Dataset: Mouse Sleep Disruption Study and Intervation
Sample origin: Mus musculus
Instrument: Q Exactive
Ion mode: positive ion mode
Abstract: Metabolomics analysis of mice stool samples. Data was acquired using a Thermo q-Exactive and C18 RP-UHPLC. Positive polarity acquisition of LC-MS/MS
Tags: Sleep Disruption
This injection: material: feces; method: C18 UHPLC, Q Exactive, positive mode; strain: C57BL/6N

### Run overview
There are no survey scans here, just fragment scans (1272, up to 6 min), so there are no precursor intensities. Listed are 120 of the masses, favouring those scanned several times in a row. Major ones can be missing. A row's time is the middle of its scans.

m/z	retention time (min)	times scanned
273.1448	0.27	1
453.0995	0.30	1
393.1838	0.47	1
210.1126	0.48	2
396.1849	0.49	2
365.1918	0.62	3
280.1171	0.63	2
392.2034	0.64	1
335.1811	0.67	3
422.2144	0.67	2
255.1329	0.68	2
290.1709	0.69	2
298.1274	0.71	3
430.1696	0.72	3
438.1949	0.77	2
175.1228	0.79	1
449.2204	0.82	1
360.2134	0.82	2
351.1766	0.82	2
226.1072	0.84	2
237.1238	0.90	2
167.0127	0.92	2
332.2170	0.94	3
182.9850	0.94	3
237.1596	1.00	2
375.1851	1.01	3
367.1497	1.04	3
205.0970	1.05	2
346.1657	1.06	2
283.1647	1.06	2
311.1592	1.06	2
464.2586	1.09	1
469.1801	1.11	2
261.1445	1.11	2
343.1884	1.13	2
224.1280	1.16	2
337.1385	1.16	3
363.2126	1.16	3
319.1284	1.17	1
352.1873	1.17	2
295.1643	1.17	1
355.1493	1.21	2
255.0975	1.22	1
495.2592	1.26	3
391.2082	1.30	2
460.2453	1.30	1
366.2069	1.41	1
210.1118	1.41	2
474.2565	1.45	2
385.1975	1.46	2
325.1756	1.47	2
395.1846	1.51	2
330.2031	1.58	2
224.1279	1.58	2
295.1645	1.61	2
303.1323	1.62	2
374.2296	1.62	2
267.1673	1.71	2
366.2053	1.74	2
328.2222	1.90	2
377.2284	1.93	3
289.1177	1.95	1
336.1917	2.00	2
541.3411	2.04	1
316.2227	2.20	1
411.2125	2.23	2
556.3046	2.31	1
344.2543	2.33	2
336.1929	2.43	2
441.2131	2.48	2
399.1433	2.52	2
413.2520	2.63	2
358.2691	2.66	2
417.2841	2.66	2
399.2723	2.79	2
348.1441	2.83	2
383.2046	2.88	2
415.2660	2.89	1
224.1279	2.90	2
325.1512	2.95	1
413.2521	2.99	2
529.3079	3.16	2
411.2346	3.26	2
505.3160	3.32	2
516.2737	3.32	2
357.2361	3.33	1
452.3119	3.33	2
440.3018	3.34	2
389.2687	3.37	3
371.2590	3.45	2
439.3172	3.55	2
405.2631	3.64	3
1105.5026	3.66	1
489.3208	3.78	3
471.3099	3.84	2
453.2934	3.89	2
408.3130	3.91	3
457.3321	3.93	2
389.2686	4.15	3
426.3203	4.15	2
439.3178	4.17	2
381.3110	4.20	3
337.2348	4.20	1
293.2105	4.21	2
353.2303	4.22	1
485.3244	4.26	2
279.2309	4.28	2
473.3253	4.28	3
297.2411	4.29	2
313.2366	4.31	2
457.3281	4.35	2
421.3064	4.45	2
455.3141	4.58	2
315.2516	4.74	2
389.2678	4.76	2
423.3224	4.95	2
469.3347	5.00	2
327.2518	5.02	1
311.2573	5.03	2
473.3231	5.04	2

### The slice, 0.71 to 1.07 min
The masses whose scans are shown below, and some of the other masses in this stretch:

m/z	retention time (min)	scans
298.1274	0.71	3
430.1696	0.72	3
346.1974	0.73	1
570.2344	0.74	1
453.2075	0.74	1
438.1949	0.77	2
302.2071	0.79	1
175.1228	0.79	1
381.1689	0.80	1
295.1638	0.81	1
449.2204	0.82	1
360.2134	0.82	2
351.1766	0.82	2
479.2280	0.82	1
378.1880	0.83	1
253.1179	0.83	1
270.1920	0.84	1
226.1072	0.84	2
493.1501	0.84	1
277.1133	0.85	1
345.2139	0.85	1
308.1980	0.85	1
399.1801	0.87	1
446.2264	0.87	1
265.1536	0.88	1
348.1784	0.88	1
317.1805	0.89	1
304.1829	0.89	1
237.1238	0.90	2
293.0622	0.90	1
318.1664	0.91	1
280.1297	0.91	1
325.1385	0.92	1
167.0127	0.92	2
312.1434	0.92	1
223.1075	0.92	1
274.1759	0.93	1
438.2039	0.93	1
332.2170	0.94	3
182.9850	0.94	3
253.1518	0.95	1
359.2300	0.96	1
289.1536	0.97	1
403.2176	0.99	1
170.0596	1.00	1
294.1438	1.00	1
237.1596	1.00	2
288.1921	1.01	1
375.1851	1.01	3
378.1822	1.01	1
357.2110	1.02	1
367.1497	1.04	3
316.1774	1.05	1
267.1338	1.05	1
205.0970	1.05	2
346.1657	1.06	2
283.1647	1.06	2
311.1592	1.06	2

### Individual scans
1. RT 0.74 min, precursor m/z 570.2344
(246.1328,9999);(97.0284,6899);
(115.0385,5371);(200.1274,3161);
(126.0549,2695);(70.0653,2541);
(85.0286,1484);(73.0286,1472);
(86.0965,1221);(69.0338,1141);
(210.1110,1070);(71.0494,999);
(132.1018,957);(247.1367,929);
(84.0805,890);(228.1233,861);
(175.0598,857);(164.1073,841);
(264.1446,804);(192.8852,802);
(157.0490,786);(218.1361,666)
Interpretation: Likely formula C23H39NO15 ([M+H]+, ion C23H40NO15+). This scan alone may not settle the call.
Assigned peaks:
- 69.0338 C4H5O+
- 70.0653 C4H8N+
- 71.0494 C4H7O+
- 73.0286 C3H5O2+
- 84.0805 C5H10N+
- 85.0286 C4H5O2+
- 86.0965 C5H12N+
- 97.0284 C5H5O2+
- 115.0385 C5H7O3+
- 126.0549 C6H8NO2+
- 132.1018 C6H14NO2+
- 157.0490 C7H9O4+
- 164.1073 C10H14NO+
- 175.0598 C7H11O5+
- 200.1274 C10H18NO3+
- 210.1110 C11H16NO3+
- 228.1233 C11H18NO4+
- 246.1328 C11H20NO5+
- 264.1446 C11H22NO6+

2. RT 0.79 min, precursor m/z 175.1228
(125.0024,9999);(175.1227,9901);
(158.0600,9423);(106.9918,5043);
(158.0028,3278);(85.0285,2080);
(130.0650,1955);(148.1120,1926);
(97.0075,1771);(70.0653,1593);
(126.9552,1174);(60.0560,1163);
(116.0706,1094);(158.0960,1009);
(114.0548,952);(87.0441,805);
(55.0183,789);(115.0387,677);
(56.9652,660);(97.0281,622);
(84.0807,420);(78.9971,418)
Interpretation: Ion formula C11H15N2+; adduct and structure open. Possibly formed in the source. Much of the strong signal is not assigned to this ion.

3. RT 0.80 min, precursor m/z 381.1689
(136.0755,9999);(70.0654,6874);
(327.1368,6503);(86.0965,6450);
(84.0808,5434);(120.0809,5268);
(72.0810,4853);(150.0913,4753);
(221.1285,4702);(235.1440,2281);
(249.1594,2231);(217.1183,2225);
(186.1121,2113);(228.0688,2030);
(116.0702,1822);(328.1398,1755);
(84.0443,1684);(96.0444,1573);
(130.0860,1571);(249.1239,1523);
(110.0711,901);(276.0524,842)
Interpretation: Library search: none. Ranked ion formulas (unconfirmed): C15H29N2O7S+ 0.17. Losses from the precursor: 3 H2O to 327.1368. Fragments with one fitting formula: 116.0702 C5H10NO2+, 86.0965 C5H12N+, 84.0808 C5H10N+, 84.0443 C4H6NO+, 72.0810 C4H10N+, 70.0654 C4H8N+. Commonly read as 86.0965 (leucine or isoleucine immonium), 84.0808 (lysine or pipecolate immonium), 84.0443 (glutamate or glutamine fragment), though other structures fit.

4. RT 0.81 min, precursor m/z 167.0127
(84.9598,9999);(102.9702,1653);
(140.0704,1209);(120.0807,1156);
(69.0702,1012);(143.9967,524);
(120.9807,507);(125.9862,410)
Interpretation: Reads as calcium adduct ion (CaC5H7N2O2+).

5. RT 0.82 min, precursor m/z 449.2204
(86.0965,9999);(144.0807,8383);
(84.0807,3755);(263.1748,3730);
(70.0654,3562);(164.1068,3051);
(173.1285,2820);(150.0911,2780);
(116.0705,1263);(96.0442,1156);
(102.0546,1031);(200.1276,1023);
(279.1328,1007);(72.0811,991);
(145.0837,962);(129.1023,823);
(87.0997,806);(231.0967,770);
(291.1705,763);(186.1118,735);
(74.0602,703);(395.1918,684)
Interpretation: Best ion formula, uncertain: C18H33N4O9+. This scan alone may not settle the call.
Assigned peaks:
- 70.0654 C4H8N+
- 72.0811 C4H10N+
- 74.0602 C3H8NO+
- 84.0807 C5H10N+
- 86.0965 C5H12N+
- 96.0442 C5H6NO+
- 102.0546 C4H8NO2+
- 116.0705 C5H10NO2+
- 129.1023 C6H13N2O+
- 144.0807 C10H10N+
- 150.0911 C9H12NO+
- 164.1068 C10H14NO+
- 173.1285 C8H17N2O2+
- 186.1118 C9H16NO3+
- 200.1276 C10H18NO3+
- 231.0967 C9H15N2O5+
- 263.1748 C15H23N2O2+
- 291.1705 C16H23N2O3+
- 395.1918 C18H27N4O6+ (loss of 3 H2O)

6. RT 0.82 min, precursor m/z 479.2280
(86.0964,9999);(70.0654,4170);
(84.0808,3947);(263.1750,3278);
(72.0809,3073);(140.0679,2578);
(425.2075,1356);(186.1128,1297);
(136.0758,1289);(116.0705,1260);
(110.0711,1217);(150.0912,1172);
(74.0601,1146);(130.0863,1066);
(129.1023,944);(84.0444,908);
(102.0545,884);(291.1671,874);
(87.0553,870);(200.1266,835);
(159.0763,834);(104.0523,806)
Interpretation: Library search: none. Formula: undetermined. Fragments with one fitting formula: 116.0705 C5H10NO2+, 102.0545 C4H8NO2+, 87.0553 C3H7N2O+, 86.0964 C5H12N+, 84.0808 C5H10N+, 84.0444 C4H6NO+, 74.0601 C3H8NO+, 72.0809 C4H10N+, 70.0654 C4H8N+. Commonly read as 86.0964 (leucine or isoleucine immonium), 84.0808 (lysine or pipecolate immonium), 70.0654 (proline immonium), though other structures fit.

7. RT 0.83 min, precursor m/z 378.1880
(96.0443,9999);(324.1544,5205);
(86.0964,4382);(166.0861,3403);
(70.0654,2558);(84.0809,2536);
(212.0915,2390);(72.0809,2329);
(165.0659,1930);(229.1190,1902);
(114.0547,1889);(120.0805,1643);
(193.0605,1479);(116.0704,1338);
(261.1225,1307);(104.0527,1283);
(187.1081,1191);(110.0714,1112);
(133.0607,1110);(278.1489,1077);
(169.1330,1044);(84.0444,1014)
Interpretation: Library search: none. Ranked ion formulas (unconfirmed): C15H28N3O8+ 0.33. Fragments with one fitting formula: 116.0704 C5H10NO2+, 114.0547 C5H8NO2+, 86.0964 C5H12N+, 84.0809 C5H10N+, 84.0444 C4H6NO+, 72.0809 C4H10N+, 70.0654 C4H8N+. Commonly read as 86.0964 (leucine or isoleucine immonium), 84.0809 (lysine or pipecolate immonium), 70.0654 (proline immonium), though other structures fit.

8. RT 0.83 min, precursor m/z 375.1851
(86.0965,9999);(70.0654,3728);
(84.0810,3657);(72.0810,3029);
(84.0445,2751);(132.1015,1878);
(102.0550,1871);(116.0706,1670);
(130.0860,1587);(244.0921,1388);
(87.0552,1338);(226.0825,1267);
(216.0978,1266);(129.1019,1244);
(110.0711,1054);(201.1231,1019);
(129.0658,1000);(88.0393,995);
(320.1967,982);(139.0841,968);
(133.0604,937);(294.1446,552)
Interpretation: Likely formula C15H26N4O7 ([M+H]+, ion C15H27N4O7+).
Possible structures for C15H26N4O7 [M+H]+ (probability):
- 0.07 Gln-Asp-Ile, CCC(C)C(NC(=O)C(CC(=O)O)NC(=O)C(N)CCC(N)=O)C(=O)O
- 0.03 Asn-Glu-Ile, CCC(C)C(NC(=O)C(CCC(=O)O)NC(=O)C(N)CC(N)=O)C(=O)O
- 0.90 something else
Assigned peaks:
- 70.0654 C4H8N+
- 72.0810 C4H10N+
- 84.0445 C4H6NO+
- 84.0810 C5H10N+
- 86.0965 C5H12N+
- 87.0552 C3H7N2O+
- 88.0393 C3H6NO2+
- 102.0550 C4H8NO2+
- 110.0711 C5H8N3+
- 116.0706 C5H10NO2+
- 129.0658 C5H9N2O2+
- 129.1019 C6H13N2O+
- 130.0860 C6H12NO2+
- 132.1015 C6H14NO2+
- 133.0604 C4H9N2O3+
- 201.1231 C9H17N2O3+
- 216.0978 C8H14N3O4+
- 226.0825 C9H12N3O4+
- 244.0921 C9H14N3O5+
- 294.1446 C14H20N3O4+

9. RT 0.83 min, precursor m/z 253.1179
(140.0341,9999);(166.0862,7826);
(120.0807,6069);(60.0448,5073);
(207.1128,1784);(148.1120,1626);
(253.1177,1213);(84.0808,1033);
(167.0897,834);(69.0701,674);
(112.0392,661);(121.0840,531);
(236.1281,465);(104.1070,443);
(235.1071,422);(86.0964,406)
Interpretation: Tentatively Ser-phe, NC(CO)C(=O)NC(Cc1ccccc1)C(=O)O or a related isomer (C12H16N2O4, [M+H]+). Likely class: Carboxylic acids and derivatives.
Assigned peaks:
- 60.0448 C2H6NO+
- 69.0701 C5H9+
- 84.0808 C5H10N+
- 86.0964 C5H12N+
- 112.0392 C5H6NO2+
- 140.0341 C6H6NO3+
- 148.1120 C10H14N+
- 166.0862 C9H12NO2+ (loss of C3H5NO2)
- 207.1128 C11H15N2O2+ (loss of CH2O2)
- 235.1071 C12H15N2O3+ (loss of H2O)
- 253.1177 precursor

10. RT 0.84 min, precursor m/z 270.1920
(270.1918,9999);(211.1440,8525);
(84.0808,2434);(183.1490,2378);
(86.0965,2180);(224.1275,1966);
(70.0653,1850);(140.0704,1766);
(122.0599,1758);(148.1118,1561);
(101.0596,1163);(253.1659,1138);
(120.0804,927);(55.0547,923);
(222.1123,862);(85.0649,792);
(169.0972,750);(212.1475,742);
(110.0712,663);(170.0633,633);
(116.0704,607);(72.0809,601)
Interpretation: Likely formula C12H23N5O2 ([M+H]+, ion C12H24N5O2+). Likely class: Carboxylic acids and derivatives.
Possible structures for C12H23N5O2 [M+H]+ (probability):
- 0.19 cyclo(L-Leu-Arg), CC(C)CC1NC(=O)C(CCCNC(=N)N)NC1=O
- 0.07 CCC(C)C1NC(=O)C(CCCNC(=N)N)NC1=O (in silico)
- 0.74 something else
Assigned peaks:
- 55.0547 C4H7+
- 70.0653 C4H8N+
- 72.0809 C4H10N+
- 84.0808 C5H10N+
- 85.0649 C5H9O+
- 86.0965 C5H12N+
- 101.0596 C5H9O2+
- 110.0712 C5H8N3+
- 116.0704 C5H10NO2+
- 122.0599 C7H8NO+
- 140.0704 C7H10NO2+
- 148.1118 C10H14N+
- 169.0972 C8H13N2O2+
- 183.1490 C10H19N2O+ (loss of C2H5N3O)
- 211.1440 C11H19N2O2+ (loss of CH5N3)
- 224.1275 C10H16N4O2+•
- 253.1659 C12H21N4O2+ (loss of NH3)
- 270.1918 precursor

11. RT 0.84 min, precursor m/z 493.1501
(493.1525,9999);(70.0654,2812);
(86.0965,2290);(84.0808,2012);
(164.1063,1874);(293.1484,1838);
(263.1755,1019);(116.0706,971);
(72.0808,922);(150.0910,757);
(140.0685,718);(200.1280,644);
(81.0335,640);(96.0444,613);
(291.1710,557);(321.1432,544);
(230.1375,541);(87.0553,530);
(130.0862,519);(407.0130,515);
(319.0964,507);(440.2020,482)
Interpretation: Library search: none. Formula: undetermined. Fragments with one fitting formula: 116.0706 C5H10NO2+, 87.0553 C3H7N2O+, 86.0965 C5H12N+, 84.0808 C5H10N+, 72.0808 C4H10N+, 70.0654 C4H8N+. Commonly read as 86.0965 (leucine or isoleucine immonium), 84.0808 (lysine or pipecolate immonium), 70.0654 (proline immonium), though other structures fit.

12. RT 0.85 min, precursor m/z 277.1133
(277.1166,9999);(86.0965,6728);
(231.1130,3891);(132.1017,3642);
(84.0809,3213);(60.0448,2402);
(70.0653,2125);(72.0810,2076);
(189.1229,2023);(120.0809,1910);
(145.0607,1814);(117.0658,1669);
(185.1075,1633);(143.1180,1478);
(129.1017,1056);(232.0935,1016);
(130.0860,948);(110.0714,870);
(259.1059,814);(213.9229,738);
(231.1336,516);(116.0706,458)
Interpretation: Best ion formula, uncertain: C12H18N2NaO4+. This scan alone may not settle the call.
Assigned peaks:
- 60.0448 C2H6NO+
- 70.0653 C4H8N+
- 72.0810 C4H10N+
- 84.0809 C5H10N+
- 86.0965 C5H12N+
- 116.0706 C5H10NO2+
- 117.0658 C4H9N2O2+
- 129.1017 C6H13N2O+
- 130.0860 C6H12NO2+
- 132.1017 C6H14NO2+
- 143.1180 C7H15N2O+
- 145.0607 C5H9N2O3+
- 185.1075 C12H13N2+
- 189.1229 C8H17N2O3+ (loss of C4HNaO)
- 232.0935 C11H15NNaO3+ (loss of CH3NO)
- 259.1059 C12H16N2NaO3+ (loss of H2O)
- 277.1166 precursor

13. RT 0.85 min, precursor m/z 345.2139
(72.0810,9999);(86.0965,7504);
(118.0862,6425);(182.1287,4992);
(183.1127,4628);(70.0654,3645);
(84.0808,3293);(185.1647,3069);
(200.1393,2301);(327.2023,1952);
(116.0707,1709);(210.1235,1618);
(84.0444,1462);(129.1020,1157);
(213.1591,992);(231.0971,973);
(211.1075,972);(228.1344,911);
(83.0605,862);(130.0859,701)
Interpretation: Tentatively Gln-Val-Val, CC(C)C(NC(=O)C(NC(=O)C(N)CCC(N)=O)C(C)C)C(=O)O or a related isomer (C15H28N4O5, [M+H]+).
Possible structures for C15H28N4O5 [M+H]+ (probability):
- 0.39 Gln-Val-Val, CC(C)C(NC(=O)C(NC(=O)C(N)CCC(N)=O)C(C)C)C(=O)O
- 0.61 something else
Assigned peaks:
- 70.0654 C4H8N+
- 72.0810 C4H10N+
- 83.0605 C4H7N2+
- 84.0444 C4H6NO+
- 84.0808 C5H10N+
- 86.0965 C5H12N+
- 116.0707 C5H10NO2+
- 118.0862 C5H12NO2+
- 129.1020 C6H13N2O+
- 130.0859 C6H12NO2+
- 182.1287 C9H16N3O+
- 183.1127 C9H15N2O2+
- 185.1647 C10H21N2O+
- 200.1393 C9H18N3O2+
- 210.1235 C10H16N3O2+
- 211.1075 C10H15N2O3+
- 213.1591 C11H21N2O2+
- 228.1344 C10H18N3O3+
- 231.0971 C9H15N2O5+
- 327.2023 C15H27N4O4+ (loss of H2O)

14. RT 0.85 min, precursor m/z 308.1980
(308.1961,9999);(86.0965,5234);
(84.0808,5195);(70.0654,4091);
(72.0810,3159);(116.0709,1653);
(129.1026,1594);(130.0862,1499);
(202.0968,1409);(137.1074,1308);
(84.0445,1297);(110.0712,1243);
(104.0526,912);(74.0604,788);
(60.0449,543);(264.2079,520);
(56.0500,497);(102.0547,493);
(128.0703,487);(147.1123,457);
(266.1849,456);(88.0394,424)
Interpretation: Best ion formula, uncertain: C16H26N3O3+. This scan alone may not settle the call.
Assigned peaks:
- 56.0500 C3H6N+
- 60.0449 C2H6NO+
- 70.0654 C4H8N+
- 72.0810 C4H10N+
- 74.0604 C3H8NO+
- 84.0445 C4H6NO+
- 84.0808 C5H10N+
- 86.0965 C5H12N+
- 88.0394 C3H6NO2+
- 102.0547 C4H8NO2+
- 110.0712 C5H8N3+
- 116.0709 C5H10NO2+
- 128.0703 C6H10NO2+
- 129.1026 C6H13N2O+
- 130.0862 C6H12NO2+
- 137.1074 C8H13N2+
- 147.1123 C6H15N2O2+
- 264.2079 C15H26N3O+ (loss of CO2)
- 266.1849 C14H24N3O2+ (loss of C2H2O)
- 308.1961 precursor

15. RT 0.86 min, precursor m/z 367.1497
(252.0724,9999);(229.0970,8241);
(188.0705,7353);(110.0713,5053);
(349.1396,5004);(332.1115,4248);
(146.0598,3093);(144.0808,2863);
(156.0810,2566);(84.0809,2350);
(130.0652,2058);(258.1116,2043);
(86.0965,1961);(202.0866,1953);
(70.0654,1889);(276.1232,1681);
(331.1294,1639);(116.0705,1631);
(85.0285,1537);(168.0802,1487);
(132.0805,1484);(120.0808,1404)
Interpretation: Likely 1-beta-D-Glucopyranosyl-L-tryptophan, NC(Cc1cn(C2OC(CO)C(O)C(O)C2O)c2ccccc12)C(=O)O or a close isomer (C17H22N2O7, [M+H]+).
Possible structures for C17H22N2O7 [M+H]+ (probability):
- 0.17 1-beta-D-Glucopyranosyl-L-tryptophan, NC(Cc1cn(C2OC(CO)C(O)C(O)C2O)c2ccccc12)C(=O)O
- 0.11 Tryptophan 2-C-mannoside, NC(Cc1c(C2OC(CO)C(O)C(O)C2O)[nH]c2ccccc12)C(=O)O
- 0.72 something else
Assigned peaks:
- 70.0654 C4H8N+
- 84.0809 C5H10N+
- 85.0285 C4H5O2+
- 86.0965 C5H12N+
- 116.0705 C5H10NO2+
- 130.0652 C9H8N+
- 132.0805 C9H10N+
- 144.0808 C10H10N+
- 146.0598 C9H8NO+
- 156.0810 C11H10N+
- 168.0802 C12H10N+
- 188.0705 C11H10NO2+
- 202.0866 C12H12NO2+
- 229.0970 C13H13N2O2+
- 252.0724 C11H12N2O5+•
- 258.1116 C15H16NO3+
- 276.1232 C15H18NO4+ (loss of C2H5NO3)
- 331.1294 C17H19N2O5+ (loss of 2 H2O)
- 332.1115 C17H18NO6+ (loss of H2O + NH3)
- 349.1396 C17H21N2O6+ (loss of H2O)

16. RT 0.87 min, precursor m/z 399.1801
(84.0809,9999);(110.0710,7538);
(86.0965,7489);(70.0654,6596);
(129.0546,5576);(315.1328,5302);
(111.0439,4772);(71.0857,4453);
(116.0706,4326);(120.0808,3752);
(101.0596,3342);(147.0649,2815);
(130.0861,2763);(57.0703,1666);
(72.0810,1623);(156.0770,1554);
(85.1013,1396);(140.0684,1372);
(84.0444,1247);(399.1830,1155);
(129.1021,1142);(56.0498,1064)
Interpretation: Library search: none. Formula: undetermined. Fragments with one fitting formula: 116.0706 C5H10NO2+, 86.0965 C5H12N+, 85.1013 C6H13+, 84.0809 C5H10N+, 84.0444 C4H6NO+, 72.0810 C4H10N+, 71.0857 C5H11+, 70.0654 C4H8N+, 57.0703 C4H9+, 56.0498 C3H6N+. Commonly read as 86.0965 (leucine or isoleucine immonium), 84.0809 (lysine or pipecolate immonium), 70.0654 (proline immonium), though other structures fit.

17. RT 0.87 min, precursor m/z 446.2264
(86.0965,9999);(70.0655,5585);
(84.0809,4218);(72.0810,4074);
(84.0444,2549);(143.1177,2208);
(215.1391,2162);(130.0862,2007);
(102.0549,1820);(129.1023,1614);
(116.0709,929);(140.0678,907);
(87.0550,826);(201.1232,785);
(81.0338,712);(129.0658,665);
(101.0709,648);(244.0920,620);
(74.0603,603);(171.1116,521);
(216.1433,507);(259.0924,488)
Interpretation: Best ion formula, uncertain: C18H32N5O8+. Another ion of the same compound would help confirm this.
Assigned peaks:
- 70.0655 C4H8N+
- 72.0810 C4H10N+
- 74.0603 C3H8NO+
- 81.0338 C5H5O+
- 84.0444 C4H6NO+
- 84.0809 C5H10N+
- 86.0965 C5H12N+
- 87.0550 C3H7N2O+
- 101.0709 C4H9N2O+
- 102.0549 C4H8NO2+
- 116.0709 C5H10NO2+
- 129.0658 C5H9N2O2+
- 129.1023 C6H13N2O+
- 130.0862 C6H12NO2+
- 143.1177 C7H15N2O+
- 171.1116 C8H15N2O2+
- 201.1232 C9H17N2O3+
- 215.1391 C10H19N2O3+
- 244.0920 C9H14N3O5+
- 259.0924 C10H15N2O6+

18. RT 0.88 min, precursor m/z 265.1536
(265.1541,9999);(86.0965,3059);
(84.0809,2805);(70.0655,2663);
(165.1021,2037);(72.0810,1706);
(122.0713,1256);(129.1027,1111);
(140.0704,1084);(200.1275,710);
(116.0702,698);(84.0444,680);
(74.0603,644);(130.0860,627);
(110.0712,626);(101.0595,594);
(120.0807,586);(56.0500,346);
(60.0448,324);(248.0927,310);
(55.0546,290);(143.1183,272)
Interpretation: Likely formula C14H20N2O3 ([M+H]+, ion C14H21N2O3+).
Assigned peaks:
- 55.0546 C4H7+
- 56.0500 C3H6N+
- 60.0448 C2H6NO+
- 70.0655 C4H8N+
- 72.0810 C4H10N+
- 74.0603 C3H8NO+
- 84.0444 C4H6NO+
- 84.0809 C5H10N+
- 86.0965 C5H12N+
- 101.0595 C5H9O2+
- 116.0702 C5H10NO2+
- 122.0713 C8H10O+•
- 129.1027 C6H13N2O+
- 130.0860 C6H12NO2+
- 140.0704 C7H10NO2+
- 143.1183 C7H15N2O+
- 165.1021 C9H13N2O+
- 200.1275 C10H18NO3+ (loss of C4H3N)
- 265.1541 precursor

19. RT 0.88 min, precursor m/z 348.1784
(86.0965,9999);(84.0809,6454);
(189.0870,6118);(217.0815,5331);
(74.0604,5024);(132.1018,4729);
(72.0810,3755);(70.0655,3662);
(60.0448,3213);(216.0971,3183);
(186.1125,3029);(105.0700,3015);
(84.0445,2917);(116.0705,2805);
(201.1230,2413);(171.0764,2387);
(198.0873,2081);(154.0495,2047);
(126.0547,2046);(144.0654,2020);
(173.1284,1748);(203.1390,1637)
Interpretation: Likely formula C14H25N3O7 ([M+H]+, ion C14H26N3O7+). This scan alone may not settle the call.
Possible structures for C14H25N3O7 [M+H]+ (probability):
- 0.08 Asp-Thr-Leu, CC(C)CC(NC(=O)C(NC(=O)C(N)CC(=O)O)C(C)O)C(=O)O
- 0.07 Asp-Thr-Ile, CCC(C)C(NC(=O)C(NC(=O)C(N)CC(=O)O)C(C)O)C(=O)O
- 0.85 something else
Assigned peaks:
- 60.0448 C2H6NO+
- 70.0655 C4H8N+
- 72.0810 C4H10N+
- 74.0604 C3H8NO+
- 84.0445 C4H6NO+
- 84.0809 C5H10N+
- 86.0965 C5H12N+
- 105.0700 C8H9+
- 116.0705 C5H10NO2+
- 126.0547 C6H8NO2+
- 132.1018 C6H14NO2+
- 144.0654 C6H10NO3+
- 154.0495 C7H8NO3+
- 171.0764 C7H11N2O3+
- 173.1284 C8H17N2O2+
- 186.1125 C9H16NO3+
- 189.0870 C7H13N2O4+
- 198.0873 C8H12N3O3+
- 201.1230 C9H17N2O3+
- 203.1390 C9H19N2O3+
- 216.0971 C8H14N3O4+
- 217.0815 C8H13N2O5+

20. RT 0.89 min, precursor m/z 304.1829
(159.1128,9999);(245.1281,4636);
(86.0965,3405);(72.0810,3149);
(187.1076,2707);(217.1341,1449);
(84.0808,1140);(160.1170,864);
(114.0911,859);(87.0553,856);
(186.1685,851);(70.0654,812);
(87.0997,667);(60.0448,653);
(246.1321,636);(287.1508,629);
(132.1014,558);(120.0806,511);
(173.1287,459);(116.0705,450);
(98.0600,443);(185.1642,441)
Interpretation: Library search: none. Formula: undetermined. Fragments with one fitting formula: 87.0553 C3H7N2O+, 86.0965 C5H12N+, 84.0808 C5H10N+, 72.0810 C4H10N+, 70.0654 C4H8N+, 60.0448 C2H6NO+. Commonly read as 86.0965 (leucine or isoleucine immonium), though other structures fit.

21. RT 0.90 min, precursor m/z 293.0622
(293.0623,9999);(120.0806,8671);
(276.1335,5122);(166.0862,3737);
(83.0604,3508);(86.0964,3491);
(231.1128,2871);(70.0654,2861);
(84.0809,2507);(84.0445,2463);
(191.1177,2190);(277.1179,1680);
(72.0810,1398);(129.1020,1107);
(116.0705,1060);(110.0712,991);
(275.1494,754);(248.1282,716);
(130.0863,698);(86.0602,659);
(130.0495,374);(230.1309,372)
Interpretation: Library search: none. Formula: undetermined. Fragments with one fitting formula: 116.0705 C5H10NO2+, 86.0964 C5H12N+, 86.0602 C4H8NO+, 84.0809 C5H10N+, 84.0445 C4H6NO+, 83.0604 C4H7N2+, 72.0810 C4H10N+, 70.0654 C4H8N+. Commonly read as 86.0964 (leucine or isoleucine immonium), 84.0809 (lysine or pipecolate immonium), 84.0445 (glutamate or glutamine fragment), though other structures fit.

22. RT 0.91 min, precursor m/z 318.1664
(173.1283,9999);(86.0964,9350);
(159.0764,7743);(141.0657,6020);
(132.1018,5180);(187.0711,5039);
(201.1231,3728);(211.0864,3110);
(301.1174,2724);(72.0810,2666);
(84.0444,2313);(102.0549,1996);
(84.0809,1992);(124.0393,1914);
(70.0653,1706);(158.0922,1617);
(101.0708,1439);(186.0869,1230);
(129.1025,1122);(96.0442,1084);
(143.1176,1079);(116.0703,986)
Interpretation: Likely formula C13H23N3O6 ([M+H]+, ion C13H24N3O6+). This scan alone may not settle the call.
Assigned peaks:
- 70.0653 C4H8N+
- 72.0810 C4H10N+
- 84.0444 C4H6NO+
- 84.0809 C5H10N+
- 86.0964 C5H12N+
- 96.0442 C5H6NO+
- 101.0708 C4H9N2O+
- 102.0549 C4H8NO2+
- 116.0703 C5H10NO2+
- 124.0393 C6H6NO2+
- 129.1025 C6H13N2O+
- 132.1018 C6H14NO2+
- 141.0657 C6H9N2O2+
- 143.1176 C7H15N2O+
- 158.0922 C6H12N3O2+
- 159.0764 C6H11N2O3+
- 173.1283 C8H17N2O2+
- 186.0869 C7H12N3O3+
- 187.0711 C7H11N2O4+
- 201.1231 C9H17N2O3+

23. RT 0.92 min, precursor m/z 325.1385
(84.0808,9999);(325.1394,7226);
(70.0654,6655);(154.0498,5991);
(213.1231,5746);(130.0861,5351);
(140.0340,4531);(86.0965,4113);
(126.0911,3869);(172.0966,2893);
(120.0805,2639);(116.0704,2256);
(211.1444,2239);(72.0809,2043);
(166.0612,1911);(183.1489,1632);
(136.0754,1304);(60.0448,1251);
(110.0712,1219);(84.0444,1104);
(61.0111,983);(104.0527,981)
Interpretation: Best ion formula, uncertain: C15H21N2O6+. The call may need more than this one scan.
Assigned peaks:
- 60.0448 C2H6NO+
- 70.0654 C4H8N+
- 72.0809 C4H10N+
- 84.0444 C4H6NO+
- 84.0808 C5H10N+
- 86.0965 C5H12N+
- 116.0704 C5H10NO2+
- 126.0911 C7H12NO+
- 130.0861 C6H12NO2+
- 136.0754 C8H10NO+
- 140.0340 C6H6NO3+
- 154.0498 C7H8NO3+
- 166.0612 C9H10O3+•
- 172.0966 C8H14NO3+
- 211.1444 C11H19N2O2+
- 213.1231 C10H17N2O3+
- 325.1394 precursor

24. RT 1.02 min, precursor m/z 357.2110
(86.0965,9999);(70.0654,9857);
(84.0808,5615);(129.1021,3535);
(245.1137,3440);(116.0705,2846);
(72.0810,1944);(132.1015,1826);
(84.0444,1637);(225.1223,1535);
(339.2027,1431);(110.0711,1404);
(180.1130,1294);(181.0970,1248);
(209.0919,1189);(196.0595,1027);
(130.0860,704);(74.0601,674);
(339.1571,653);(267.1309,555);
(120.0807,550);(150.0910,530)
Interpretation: Likely formula C16H28N4O5 ([M+H]+, ion C16H29N4O5+).
Assigned peaks:
- 70.0654 C4H8N+
- 72.0810 C4H10N+
- 74.0601 C3H8NO+
- 84.0444 C4H6NO+
- 84.0808 C5H10N+
- 86.0965 C5H12N+
- 110.0711 C5H8N3+
- 116.0705 C5H10NO2+
- 129.1021 C6H13N2O+
- 130.0860 C6H12NO2+
- 132.1015 C6H14NO2+
- 150.0910 C9H12NO+
- 180.1130 C9H14N3O+
- 181.0970 C9H13N2O2+
- 196.0595 C9H10NO4+
- 209.0919 C10H13N2O3+
- 225.1223 C11H17N2O3+
- 245.1137 C10H17N2O5+
- 339.2027 C16H27N4O4+ (loss of H2O)

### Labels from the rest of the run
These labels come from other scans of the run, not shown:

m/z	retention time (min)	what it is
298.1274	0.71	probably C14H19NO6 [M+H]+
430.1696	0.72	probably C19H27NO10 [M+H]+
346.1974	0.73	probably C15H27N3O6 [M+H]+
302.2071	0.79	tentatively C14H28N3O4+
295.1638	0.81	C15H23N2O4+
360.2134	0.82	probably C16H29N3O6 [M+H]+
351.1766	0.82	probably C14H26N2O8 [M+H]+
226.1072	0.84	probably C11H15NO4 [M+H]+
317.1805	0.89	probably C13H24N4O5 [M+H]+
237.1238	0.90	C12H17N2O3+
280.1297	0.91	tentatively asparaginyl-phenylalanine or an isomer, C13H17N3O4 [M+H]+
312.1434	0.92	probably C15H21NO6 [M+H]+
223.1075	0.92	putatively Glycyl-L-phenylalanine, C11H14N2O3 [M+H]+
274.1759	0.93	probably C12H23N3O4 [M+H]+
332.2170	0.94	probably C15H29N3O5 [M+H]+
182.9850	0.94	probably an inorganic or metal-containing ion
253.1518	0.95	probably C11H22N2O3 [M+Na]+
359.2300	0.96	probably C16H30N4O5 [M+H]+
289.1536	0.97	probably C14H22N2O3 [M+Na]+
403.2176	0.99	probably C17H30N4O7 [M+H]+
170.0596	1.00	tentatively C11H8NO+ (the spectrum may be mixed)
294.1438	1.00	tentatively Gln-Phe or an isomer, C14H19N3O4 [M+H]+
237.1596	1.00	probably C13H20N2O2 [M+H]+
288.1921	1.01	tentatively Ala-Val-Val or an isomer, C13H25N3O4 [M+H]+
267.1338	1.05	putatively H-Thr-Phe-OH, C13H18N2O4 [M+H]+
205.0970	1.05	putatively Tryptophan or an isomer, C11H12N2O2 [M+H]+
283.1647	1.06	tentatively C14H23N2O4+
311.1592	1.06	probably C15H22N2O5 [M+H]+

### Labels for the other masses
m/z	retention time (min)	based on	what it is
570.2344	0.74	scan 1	probably C23H39NO15 [M+H]+
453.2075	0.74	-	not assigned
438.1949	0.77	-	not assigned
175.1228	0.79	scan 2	probably C11H15N2+ (the spectrum may be mixed)
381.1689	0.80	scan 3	not assigned
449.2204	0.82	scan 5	tentatively C18H33N4O9+
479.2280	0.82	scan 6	not assigned
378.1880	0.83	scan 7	not assigned
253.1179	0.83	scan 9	tentatively Ser-phe or an isomer, C12H16N2O4 [M+H]+
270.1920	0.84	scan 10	probably C12H23N5O2 [M+H]+
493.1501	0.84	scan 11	not assigned
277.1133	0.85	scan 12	tentatively C12H18N2NaO4+
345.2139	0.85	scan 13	tentatively Gln-Val-Val or an isomer, C15H28N4O5 [M+H]+
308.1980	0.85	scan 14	tentatively C16H26N3O3+
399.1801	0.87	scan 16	not assigned
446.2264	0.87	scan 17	tentatively C18H32N5O8+
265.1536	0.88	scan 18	probably C14H20N2O3 [M+H]+
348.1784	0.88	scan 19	probably C14H25N3O7 [M+H]+
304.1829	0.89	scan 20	not assigned
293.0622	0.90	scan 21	not assigned
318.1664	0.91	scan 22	probably C13H23N3O6 [M+H]+
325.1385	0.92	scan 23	tentatively C15H21N2O6+
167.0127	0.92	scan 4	probably a calcium adduct ion
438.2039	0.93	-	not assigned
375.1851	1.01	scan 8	probably C15H26N4O7 [M+H]+
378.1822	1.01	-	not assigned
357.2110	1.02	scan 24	probably C16H28N4O5 [M+H]+
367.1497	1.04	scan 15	likely 1-beta-D-Glucopyranosyl-L-tryptophan or an isomer, C17H22N2O7 [M+H]+
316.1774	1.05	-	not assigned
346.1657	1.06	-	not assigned